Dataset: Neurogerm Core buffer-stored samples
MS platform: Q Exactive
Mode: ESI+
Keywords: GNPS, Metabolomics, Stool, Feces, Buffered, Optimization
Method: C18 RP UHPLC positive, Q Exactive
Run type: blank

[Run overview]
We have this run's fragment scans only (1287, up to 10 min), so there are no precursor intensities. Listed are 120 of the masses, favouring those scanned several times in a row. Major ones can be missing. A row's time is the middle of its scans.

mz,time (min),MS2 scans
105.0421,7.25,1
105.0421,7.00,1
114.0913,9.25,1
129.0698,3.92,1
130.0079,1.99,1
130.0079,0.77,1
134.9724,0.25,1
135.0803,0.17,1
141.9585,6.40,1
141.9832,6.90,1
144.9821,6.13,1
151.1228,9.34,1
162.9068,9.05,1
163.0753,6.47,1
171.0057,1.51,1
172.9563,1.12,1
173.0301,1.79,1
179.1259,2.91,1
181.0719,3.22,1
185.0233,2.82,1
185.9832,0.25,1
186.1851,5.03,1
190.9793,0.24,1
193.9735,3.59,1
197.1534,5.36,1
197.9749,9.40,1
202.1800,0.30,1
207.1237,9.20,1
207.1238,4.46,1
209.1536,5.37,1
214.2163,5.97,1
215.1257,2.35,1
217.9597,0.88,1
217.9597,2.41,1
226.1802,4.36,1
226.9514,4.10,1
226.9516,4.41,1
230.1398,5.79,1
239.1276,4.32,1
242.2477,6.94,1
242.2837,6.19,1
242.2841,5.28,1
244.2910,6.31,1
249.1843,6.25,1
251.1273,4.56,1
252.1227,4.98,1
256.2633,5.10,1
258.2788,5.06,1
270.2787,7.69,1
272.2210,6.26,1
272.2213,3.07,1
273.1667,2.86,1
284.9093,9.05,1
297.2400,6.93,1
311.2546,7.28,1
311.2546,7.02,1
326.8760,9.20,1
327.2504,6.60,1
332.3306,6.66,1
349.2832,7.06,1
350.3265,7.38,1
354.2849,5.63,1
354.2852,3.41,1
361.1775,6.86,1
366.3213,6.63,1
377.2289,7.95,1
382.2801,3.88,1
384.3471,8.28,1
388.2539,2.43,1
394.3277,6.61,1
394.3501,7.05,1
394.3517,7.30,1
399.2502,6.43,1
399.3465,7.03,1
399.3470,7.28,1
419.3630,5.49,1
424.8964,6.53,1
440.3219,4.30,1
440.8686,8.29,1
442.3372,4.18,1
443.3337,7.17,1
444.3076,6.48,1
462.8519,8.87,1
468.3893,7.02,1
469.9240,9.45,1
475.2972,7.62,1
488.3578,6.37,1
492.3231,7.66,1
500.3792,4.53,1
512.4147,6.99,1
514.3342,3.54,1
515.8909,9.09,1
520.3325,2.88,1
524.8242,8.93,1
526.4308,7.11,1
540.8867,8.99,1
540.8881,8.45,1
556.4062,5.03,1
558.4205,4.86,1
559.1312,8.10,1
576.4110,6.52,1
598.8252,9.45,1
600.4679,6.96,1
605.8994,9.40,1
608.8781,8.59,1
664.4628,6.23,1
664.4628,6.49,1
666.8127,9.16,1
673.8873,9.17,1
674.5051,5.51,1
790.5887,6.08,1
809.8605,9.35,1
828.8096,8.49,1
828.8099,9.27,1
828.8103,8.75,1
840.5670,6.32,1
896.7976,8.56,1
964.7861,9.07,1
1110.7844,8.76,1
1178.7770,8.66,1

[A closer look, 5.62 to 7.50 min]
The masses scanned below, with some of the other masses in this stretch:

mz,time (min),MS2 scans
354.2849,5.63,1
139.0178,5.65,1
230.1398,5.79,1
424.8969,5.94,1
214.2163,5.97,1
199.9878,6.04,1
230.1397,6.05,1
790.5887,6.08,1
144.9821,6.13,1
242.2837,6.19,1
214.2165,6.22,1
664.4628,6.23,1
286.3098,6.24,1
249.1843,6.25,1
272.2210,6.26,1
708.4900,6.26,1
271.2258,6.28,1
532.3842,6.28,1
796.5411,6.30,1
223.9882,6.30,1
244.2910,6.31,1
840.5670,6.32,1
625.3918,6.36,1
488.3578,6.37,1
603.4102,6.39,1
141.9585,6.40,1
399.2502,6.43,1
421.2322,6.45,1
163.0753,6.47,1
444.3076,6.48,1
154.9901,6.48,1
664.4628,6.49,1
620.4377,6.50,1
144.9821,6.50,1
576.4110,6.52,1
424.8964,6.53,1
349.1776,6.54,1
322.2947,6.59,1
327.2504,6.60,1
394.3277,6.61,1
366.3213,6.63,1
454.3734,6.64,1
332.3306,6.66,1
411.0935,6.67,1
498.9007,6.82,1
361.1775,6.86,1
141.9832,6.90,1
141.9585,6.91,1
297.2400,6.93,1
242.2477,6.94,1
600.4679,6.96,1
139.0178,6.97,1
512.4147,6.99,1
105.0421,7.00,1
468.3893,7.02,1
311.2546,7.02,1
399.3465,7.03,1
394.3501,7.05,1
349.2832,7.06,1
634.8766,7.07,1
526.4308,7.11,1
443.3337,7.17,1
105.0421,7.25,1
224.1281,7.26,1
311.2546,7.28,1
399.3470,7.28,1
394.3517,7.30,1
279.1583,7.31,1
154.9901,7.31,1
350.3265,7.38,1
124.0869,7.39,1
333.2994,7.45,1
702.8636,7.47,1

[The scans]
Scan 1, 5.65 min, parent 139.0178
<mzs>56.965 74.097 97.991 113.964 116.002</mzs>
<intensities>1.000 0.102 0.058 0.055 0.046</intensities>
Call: Reads as inorganic or metal-containing ion. (p = 0.80)

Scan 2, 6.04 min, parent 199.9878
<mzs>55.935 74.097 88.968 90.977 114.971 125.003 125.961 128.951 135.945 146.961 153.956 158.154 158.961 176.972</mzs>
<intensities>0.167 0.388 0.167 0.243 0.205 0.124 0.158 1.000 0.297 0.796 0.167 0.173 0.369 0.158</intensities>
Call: Reads as inorganic or metal-containing ion. (p = 0.80)

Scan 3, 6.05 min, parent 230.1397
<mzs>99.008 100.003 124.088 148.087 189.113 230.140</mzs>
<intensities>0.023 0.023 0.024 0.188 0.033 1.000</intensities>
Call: Tentative composition C12H16N5+. (p = 0.71).
Fragment ions:
  124.088 = C6H10N3+
  148.087 = C8H10N3+ (loss of C4H6N2)
  189.113 = C10H13N4+ (loss of C2H3N)
  230.140 = C12H16N5+ precursor

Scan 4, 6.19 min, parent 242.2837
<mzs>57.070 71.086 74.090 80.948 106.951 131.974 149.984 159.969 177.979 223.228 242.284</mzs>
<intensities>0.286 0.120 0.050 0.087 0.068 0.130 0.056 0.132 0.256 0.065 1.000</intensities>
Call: Composition C16H36N+; not identified further. This scan alone may not settle the call.

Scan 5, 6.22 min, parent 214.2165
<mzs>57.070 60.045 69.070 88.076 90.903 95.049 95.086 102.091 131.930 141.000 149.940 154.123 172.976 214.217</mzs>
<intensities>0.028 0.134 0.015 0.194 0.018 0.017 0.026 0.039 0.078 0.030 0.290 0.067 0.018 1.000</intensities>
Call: C13H28NO+; most likely C13H27NO as [M+H]+. No structure assigned.

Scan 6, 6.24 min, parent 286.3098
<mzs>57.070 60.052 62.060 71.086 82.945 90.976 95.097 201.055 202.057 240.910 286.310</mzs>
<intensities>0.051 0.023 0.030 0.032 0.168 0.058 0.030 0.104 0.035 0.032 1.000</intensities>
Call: Tentative composition C18H40NO+. This scan alone may not settle the call.

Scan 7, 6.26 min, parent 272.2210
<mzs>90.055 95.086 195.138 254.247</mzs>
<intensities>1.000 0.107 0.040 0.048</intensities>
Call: A weak lead: FA 12:0 amide of alanine, C15H29NO3, [M+H]+. (p = 0.90).
Fragment ions:
  90.055 = C3H8NO2+
  95.086 = C7H11+
  195.138 = C12H19O2+

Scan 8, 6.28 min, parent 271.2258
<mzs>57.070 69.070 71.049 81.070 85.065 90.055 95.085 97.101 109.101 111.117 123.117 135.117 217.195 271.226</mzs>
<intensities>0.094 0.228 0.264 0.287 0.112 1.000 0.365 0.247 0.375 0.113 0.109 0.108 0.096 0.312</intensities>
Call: C16H31O3+; most likely C16H30O3 as [M+H]+. No structure assigned. This scan alone may not settle the call. (p = 0.70).
Fragment ions:
  57.070 = C4H9+
  69.070 = C5H9+
  71.049 = C4H7O+
  81.070 = C6H9+
  85.065 = C5H9O+
  95.085 = C7H11+
  97.101 = C7H13+
  109.101 = C8H13+
  111.117 = C8H15+
  123.117 = C9H15+
  135.117 = C10H15+
  217.195 = C16H25+ (loss of 3 H2O)
  271.226 = C16H31O3+ precursor

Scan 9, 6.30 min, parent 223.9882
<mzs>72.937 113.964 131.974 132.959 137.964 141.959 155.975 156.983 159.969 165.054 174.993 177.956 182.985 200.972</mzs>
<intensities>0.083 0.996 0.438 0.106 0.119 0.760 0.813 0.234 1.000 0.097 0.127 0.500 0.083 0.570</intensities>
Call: Reads as inorganic or metal-containing ion. (p = 0.80)

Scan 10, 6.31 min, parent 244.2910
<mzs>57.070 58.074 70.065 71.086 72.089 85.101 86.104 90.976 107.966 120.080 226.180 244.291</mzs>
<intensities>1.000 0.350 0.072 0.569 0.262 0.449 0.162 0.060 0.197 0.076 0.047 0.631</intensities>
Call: No annotation.

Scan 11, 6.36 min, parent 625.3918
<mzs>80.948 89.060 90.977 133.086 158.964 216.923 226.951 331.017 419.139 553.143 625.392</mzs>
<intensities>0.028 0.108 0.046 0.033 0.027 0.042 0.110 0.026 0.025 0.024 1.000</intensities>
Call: Composition C32H58NaO10+; not identified further. Another ion of the same compound would help confirm this.

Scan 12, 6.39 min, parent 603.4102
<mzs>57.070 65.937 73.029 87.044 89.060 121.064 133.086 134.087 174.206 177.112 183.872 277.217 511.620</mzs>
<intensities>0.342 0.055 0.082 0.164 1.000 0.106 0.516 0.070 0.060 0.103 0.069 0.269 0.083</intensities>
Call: [M+H]+ of C32H58O10; best candidate, uncertain: Igepal CA, CC(C)(C)CC(C)(C)c1ccc(OCCOCCOCCOCCOCCOCCOCCOCCOCCO)cc1. (p = 0.62).
Fragment ions:
  57.070 = C4H9+
  73.029 = C3H5O2+
  87.044 = C4H7O2+
  89.060 = C4H9O2+
  121.064 = C8H9O+
  133.086 = C6H13O3+
  177.112 = C8H17O4+
  277.217 = C18H29O2+
Chance of each structure for C32H58O10 [M+H]+:
  Igepal CA, CC(C)(C)CC(C)(C)c1ccc(OCCOCCOCCOCCOCCOCCOCCOCCOCCO)cc1 (0.62)
  none of these (0.38)

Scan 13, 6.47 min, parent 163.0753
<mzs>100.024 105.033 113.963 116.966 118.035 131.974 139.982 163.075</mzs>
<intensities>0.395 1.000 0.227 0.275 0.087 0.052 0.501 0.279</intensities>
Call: Composition C10H11O2+; not identified further. Some main peaks are unassigned, so the spectrum may be mixed.

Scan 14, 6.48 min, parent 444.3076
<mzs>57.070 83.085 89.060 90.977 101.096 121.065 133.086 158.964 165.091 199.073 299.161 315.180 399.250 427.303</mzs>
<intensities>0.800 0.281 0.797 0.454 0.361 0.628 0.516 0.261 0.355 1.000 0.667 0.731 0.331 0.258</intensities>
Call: Tentative composition C20H47NO7P+. This scan alone may not settle the call. (p = 0.85).
Fragment ions:
  57.070 = C4H9+
  83.085 = C6H11+
  89.060 = C4H9O2+
  101.096 = C6H13O+
  121.065 = C8H9O+
  133.086 = C6H13O3+
  165.091 = C10H13O2+
  199.073 = C6H16O5P+
  299.161 = C12H28O6P+
  399.250 = C18H40O7P+ (loss of C2H7N)

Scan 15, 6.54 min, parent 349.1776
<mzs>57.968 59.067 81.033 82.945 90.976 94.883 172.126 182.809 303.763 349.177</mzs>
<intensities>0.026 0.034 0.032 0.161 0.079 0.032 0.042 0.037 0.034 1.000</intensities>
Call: Tentative composition C21H26NaO3+. Another ion of the same compound would help confirm this.

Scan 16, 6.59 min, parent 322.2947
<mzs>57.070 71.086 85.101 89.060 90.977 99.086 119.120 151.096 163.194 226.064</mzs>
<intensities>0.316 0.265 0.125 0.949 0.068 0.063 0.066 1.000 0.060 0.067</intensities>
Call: Likely 2-[2-(2-undecoxyethoxy)ethoxy]ethanol, CCCCCCCCCCCOCCOCCOCCO or a close isomer (C17H36O4, [M+NH4]+). (p = 0.71).
Fragment ions:
  57.070 = C4H9+
  71.086 = C5H11+
  85.101 = C6H13+
  151.096 = C6H15O4+

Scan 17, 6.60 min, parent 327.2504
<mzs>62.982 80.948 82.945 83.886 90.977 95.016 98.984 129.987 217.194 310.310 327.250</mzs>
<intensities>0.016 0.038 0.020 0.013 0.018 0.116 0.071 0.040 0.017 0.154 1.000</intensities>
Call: Comes out with scan 16, and the two masses fit one molecule, C17H36O4, as [M+NH4]+ there and [M+Na]+ here. The ion is then C17H36NaO4+.

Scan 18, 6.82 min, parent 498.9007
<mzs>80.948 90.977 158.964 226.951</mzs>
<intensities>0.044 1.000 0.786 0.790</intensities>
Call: Reads as salt cluster ion. (p = 0.96)

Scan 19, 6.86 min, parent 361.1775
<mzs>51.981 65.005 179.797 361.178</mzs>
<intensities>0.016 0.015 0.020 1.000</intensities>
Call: Tentative composition C22H26NaO3+. Another ion of the same compound would help confirm this.

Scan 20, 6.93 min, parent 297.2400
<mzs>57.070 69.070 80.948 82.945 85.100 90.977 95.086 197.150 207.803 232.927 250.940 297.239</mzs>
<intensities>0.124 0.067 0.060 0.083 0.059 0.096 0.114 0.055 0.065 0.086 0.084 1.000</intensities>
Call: Tentative composition C16H34NaO3+. Another ion of the same compound would help confirm this.

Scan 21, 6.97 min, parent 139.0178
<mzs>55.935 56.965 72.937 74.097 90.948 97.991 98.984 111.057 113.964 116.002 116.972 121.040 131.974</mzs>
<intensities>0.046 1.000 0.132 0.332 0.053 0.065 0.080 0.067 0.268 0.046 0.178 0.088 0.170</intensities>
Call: Reads as inorganic or metal-containing ion. This scan alone may not settle the call. (p = 0.78)

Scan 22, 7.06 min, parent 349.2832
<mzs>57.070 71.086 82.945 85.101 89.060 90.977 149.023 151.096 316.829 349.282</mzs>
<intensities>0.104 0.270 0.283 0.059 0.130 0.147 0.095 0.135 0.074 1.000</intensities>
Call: Not annotated.

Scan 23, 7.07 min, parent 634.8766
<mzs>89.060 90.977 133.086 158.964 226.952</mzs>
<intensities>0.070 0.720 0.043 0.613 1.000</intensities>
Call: Reads as salt cluster ion. (p = 0.80)

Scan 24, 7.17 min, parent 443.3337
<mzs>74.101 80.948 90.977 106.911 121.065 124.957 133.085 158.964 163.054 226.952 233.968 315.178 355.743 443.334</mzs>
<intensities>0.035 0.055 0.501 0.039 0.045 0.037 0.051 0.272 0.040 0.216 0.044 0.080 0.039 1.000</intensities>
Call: Composition C23H48NaO6+; not identified further. Another ion of the same compound would help confirm this.

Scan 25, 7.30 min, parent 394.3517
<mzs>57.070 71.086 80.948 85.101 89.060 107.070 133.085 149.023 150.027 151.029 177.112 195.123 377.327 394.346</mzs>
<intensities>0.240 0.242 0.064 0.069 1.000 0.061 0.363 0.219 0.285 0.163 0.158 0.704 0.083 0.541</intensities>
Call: No annotation.

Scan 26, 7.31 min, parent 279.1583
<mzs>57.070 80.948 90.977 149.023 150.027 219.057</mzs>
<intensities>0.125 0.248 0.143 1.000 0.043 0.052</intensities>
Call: C16H23O4+; most likely C16H22O4 as [M+H]+. No structure assigned. (p = 0.99).
Fragment ions:
  57.070 = C4H9+
  149.023 = C8H5O3+

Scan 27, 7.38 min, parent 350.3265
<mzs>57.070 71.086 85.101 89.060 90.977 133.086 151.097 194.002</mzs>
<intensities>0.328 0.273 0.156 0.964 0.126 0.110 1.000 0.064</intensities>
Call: Tentatively 2-[2-(2-tridecoxyethoxy)ethoxy]ethanol, CCCCCCCCCCCCCOCCOCCOCCO or a related isomer (C19H40O4, [M+NH4]+). (p = 0.58).
Fragment ions:
  57.070 = C4H9+
  71.086 = C5H11+
  85.101 = C6H13+
  151.097 = C6H15O4+

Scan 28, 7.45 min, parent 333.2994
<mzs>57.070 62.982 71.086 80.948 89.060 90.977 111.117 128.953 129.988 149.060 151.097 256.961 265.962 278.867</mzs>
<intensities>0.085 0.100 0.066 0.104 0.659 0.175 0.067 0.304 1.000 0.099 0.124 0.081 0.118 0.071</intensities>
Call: Appears at about the same time as scan 27, and together they fit one molecule, C19H40O4, as [M+NH4]+ there and [M+H]+ here. The ion is then C19H41O4+.

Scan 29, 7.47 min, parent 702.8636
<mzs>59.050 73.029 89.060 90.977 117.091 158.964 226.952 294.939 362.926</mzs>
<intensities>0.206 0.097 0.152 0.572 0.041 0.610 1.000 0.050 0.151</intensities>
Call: No confident match or formula.

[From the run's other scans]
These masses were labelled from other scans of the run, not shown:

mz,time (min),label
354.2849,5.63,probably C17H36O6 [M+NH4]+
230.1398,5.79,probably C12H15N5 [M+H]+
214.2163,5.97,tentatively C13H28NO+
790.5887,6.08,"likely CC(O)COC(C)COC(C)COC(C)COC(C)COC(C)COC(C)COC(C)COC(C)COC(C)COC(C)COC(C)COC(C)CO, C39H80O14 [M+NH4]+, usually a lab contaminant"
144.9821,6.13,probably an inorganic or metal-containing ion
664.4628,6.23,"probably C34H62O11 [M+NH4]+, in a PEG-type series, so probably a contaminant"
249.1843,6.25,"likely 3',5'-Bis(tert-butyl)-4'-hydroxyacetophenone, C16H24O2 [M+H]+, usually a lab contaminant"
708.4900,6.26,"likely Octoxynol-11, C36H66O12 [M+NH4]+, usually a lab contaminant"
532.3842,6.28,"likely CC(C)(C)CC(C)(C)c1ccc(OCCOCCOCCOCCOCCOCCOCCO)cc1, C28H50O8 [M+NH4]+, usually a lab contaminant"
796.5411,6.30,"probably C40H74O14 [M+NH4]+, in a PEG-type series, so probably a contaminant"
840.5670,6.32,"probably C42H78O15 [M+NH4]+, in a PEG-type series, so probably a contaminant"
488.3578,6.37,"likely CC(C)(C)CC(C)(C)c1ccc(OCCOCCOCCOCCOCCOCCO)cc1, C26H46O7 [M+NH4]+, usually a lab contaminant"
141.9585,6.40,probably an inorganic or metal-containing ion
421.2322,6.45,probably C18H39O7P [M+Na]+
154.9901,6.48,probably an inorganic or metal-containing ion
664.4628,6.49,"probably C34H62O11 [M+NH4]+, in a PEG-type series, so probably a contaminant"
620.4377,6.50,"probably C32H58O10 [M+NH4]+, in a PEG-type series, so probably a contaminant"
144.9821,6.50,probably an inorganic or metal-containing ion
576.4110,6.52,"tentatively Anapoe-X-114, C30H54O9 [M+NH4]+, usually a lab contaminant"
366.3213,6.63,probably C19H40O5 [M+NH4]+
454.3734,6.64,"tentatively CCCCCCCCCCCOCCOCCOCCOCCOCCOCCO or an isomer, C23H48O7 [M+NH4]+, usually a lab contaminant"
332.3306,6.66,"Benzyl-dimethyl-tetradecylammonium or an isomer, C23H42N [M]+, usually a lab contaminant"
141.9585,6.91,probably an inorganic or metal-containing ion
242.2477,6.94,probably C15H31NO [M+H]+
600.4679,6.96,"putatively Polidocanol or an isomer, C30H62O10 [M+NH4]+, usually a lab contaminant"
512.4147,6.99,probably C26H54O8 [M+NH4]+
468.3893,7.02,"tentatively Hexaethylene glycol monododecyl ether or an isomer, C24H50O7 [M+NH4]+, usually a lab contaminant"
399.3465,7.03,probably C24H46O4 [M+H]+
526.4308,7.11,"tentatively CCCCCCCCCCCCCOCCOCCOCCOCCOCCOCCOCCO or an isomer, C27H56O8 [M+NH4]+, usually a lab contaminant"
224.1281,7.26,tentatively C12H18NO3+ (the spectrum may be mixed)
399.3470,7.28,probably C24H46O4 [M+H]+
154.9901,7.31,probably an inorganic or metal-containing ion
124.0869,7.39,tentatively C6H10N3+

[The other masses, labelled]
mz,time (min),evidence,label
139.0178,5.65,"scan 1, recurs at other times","probably an inorganic or metal-containing ion (perhaps background, or a peak's tail)"
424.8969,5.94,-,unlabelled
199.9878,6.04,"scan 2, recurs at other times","probably an inorganic or metal-containing ion (perhaps background, or a peak's tail)"
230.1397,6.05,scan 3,tentatively C12H16N5+
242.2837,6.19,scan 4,probably C16H36N+
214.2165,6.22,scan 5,probably C13H27NO [M+H]+
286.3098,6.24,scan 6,tentatively C18H40NO+
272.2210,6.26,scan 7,"tentatively FA 12:0 amide of alanine, C15H29NO3 [M+H]+"
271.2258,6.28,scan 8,probably C16H30O3 [M+H]+
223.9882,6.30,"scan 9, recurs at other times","probably an inorganic or metal-containing ion (perhaps background, or a peak's tail)"
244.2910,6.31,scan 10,unlabelled
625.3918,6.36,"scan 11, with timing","probably [M+Na]+ of the molecule that gives 603.4102 (tentatively Igepal CA), usually a lab contaminant"
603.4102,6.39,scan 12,"tentatively Igepal CA, C32H58O10 [M+H]+, usually a lab contaminant"
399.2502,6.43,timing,probably [M+H]+ of the molecule that gives 421.2322 (C18H39O7P)
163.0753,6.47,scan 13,probably C10H11O2+ (the spectrum may be mixed)
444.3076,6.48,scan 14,tentatively C20H47NO7P+
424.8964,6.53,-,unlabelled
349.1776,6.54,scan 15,tentatively C21H26NaO3+
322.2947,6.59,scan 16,"likely 2-[2-(2-undecoxyethoxy)ethoxy]ethanol or an isomer, C17H36O4 [M+NH4]+, usually a lab contaminant"
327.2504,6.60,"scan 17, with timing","probably [M+Na]+ of the molecule that gives 322.2947 (likely 2-[2-(2-undecoxyethoxy)ethoxy]ethanol or an isomer), usually a lab contaminant"
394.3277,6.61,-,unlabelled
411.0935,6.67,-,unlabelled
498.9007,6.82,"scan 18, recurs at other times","probably a salt cluster ion (perhaps background, or a peak's tail)"
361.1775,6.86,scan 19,tentatively C22H26NaO3+
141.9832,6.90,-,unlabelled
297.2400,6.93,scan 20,tentatively C16H34NaO3+
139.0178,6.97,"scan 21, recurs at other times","probably an inorganic or metal-containing ion (perhaps background, or a peak's tail)"
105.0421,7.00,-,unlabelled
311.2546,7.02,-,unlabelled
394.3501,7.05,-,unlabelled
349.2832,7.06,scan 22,unlabelled
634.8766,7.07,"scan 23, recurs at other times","probably a salt cluster ion (perhaps background, or a peak's tail)"
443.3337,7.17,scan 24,probably C23H48NaO6+
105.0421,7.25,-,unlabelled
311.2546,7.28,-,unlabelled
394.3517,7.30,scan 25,unlabelled
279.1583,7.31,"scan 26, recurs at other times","probably C16H22O4 [M+H]+ (perhaps background, or a peak's tail)"
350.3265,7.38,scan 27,"tentatively 2-[2-(2-tridecoxyethoxy)ethoxy]ethanol or an isomer, C19H40O4 [M+NH4]+, usually a lab contaminant"
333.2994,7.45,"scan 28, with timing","probably [M+H]+ of the molecule that gives 350.3265 (tentatively 2-[2-(2-tridecoxyethoxy)ethoxy]ethanol or an isomer), usually a lab contaminant"
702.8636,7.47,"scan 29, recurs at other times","unlabelled (perhaps background, or a peak's tail)"

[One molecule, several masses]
- At 6.39 min, 2 masses probably come from one molecule, tentatively Igepal CA (C32H58O10), usually a lab contaminant: 603.4102 [M+H]+ and 625.3918 [M+Na]+.
- At 6.45 min, 2 masses probably come from one molecule, C18H39O7P: 421.2322 [M+Na]+ and 399.2502 [M+H]+.
- At 6.59 min, 2 masses probably come from one molecule, likely 2-[2-(2-undecoxyethoxy)ethoxy]ethanol or an isomer (C17H36O4), usually a lab contaminant: 322.2947 [M+NH4]+ and 327.2504 [M+Na]+.
- At 7.38 min, 2 masses probably come from one molecule, tentatively 2-[2-(2-tridecoxyethoxy)ethoxy]ethanol or an isomer (C19H40O4), usually a lab contaminant: 350.3265 [M+NH4]+ and 333.2994 [M+H]+.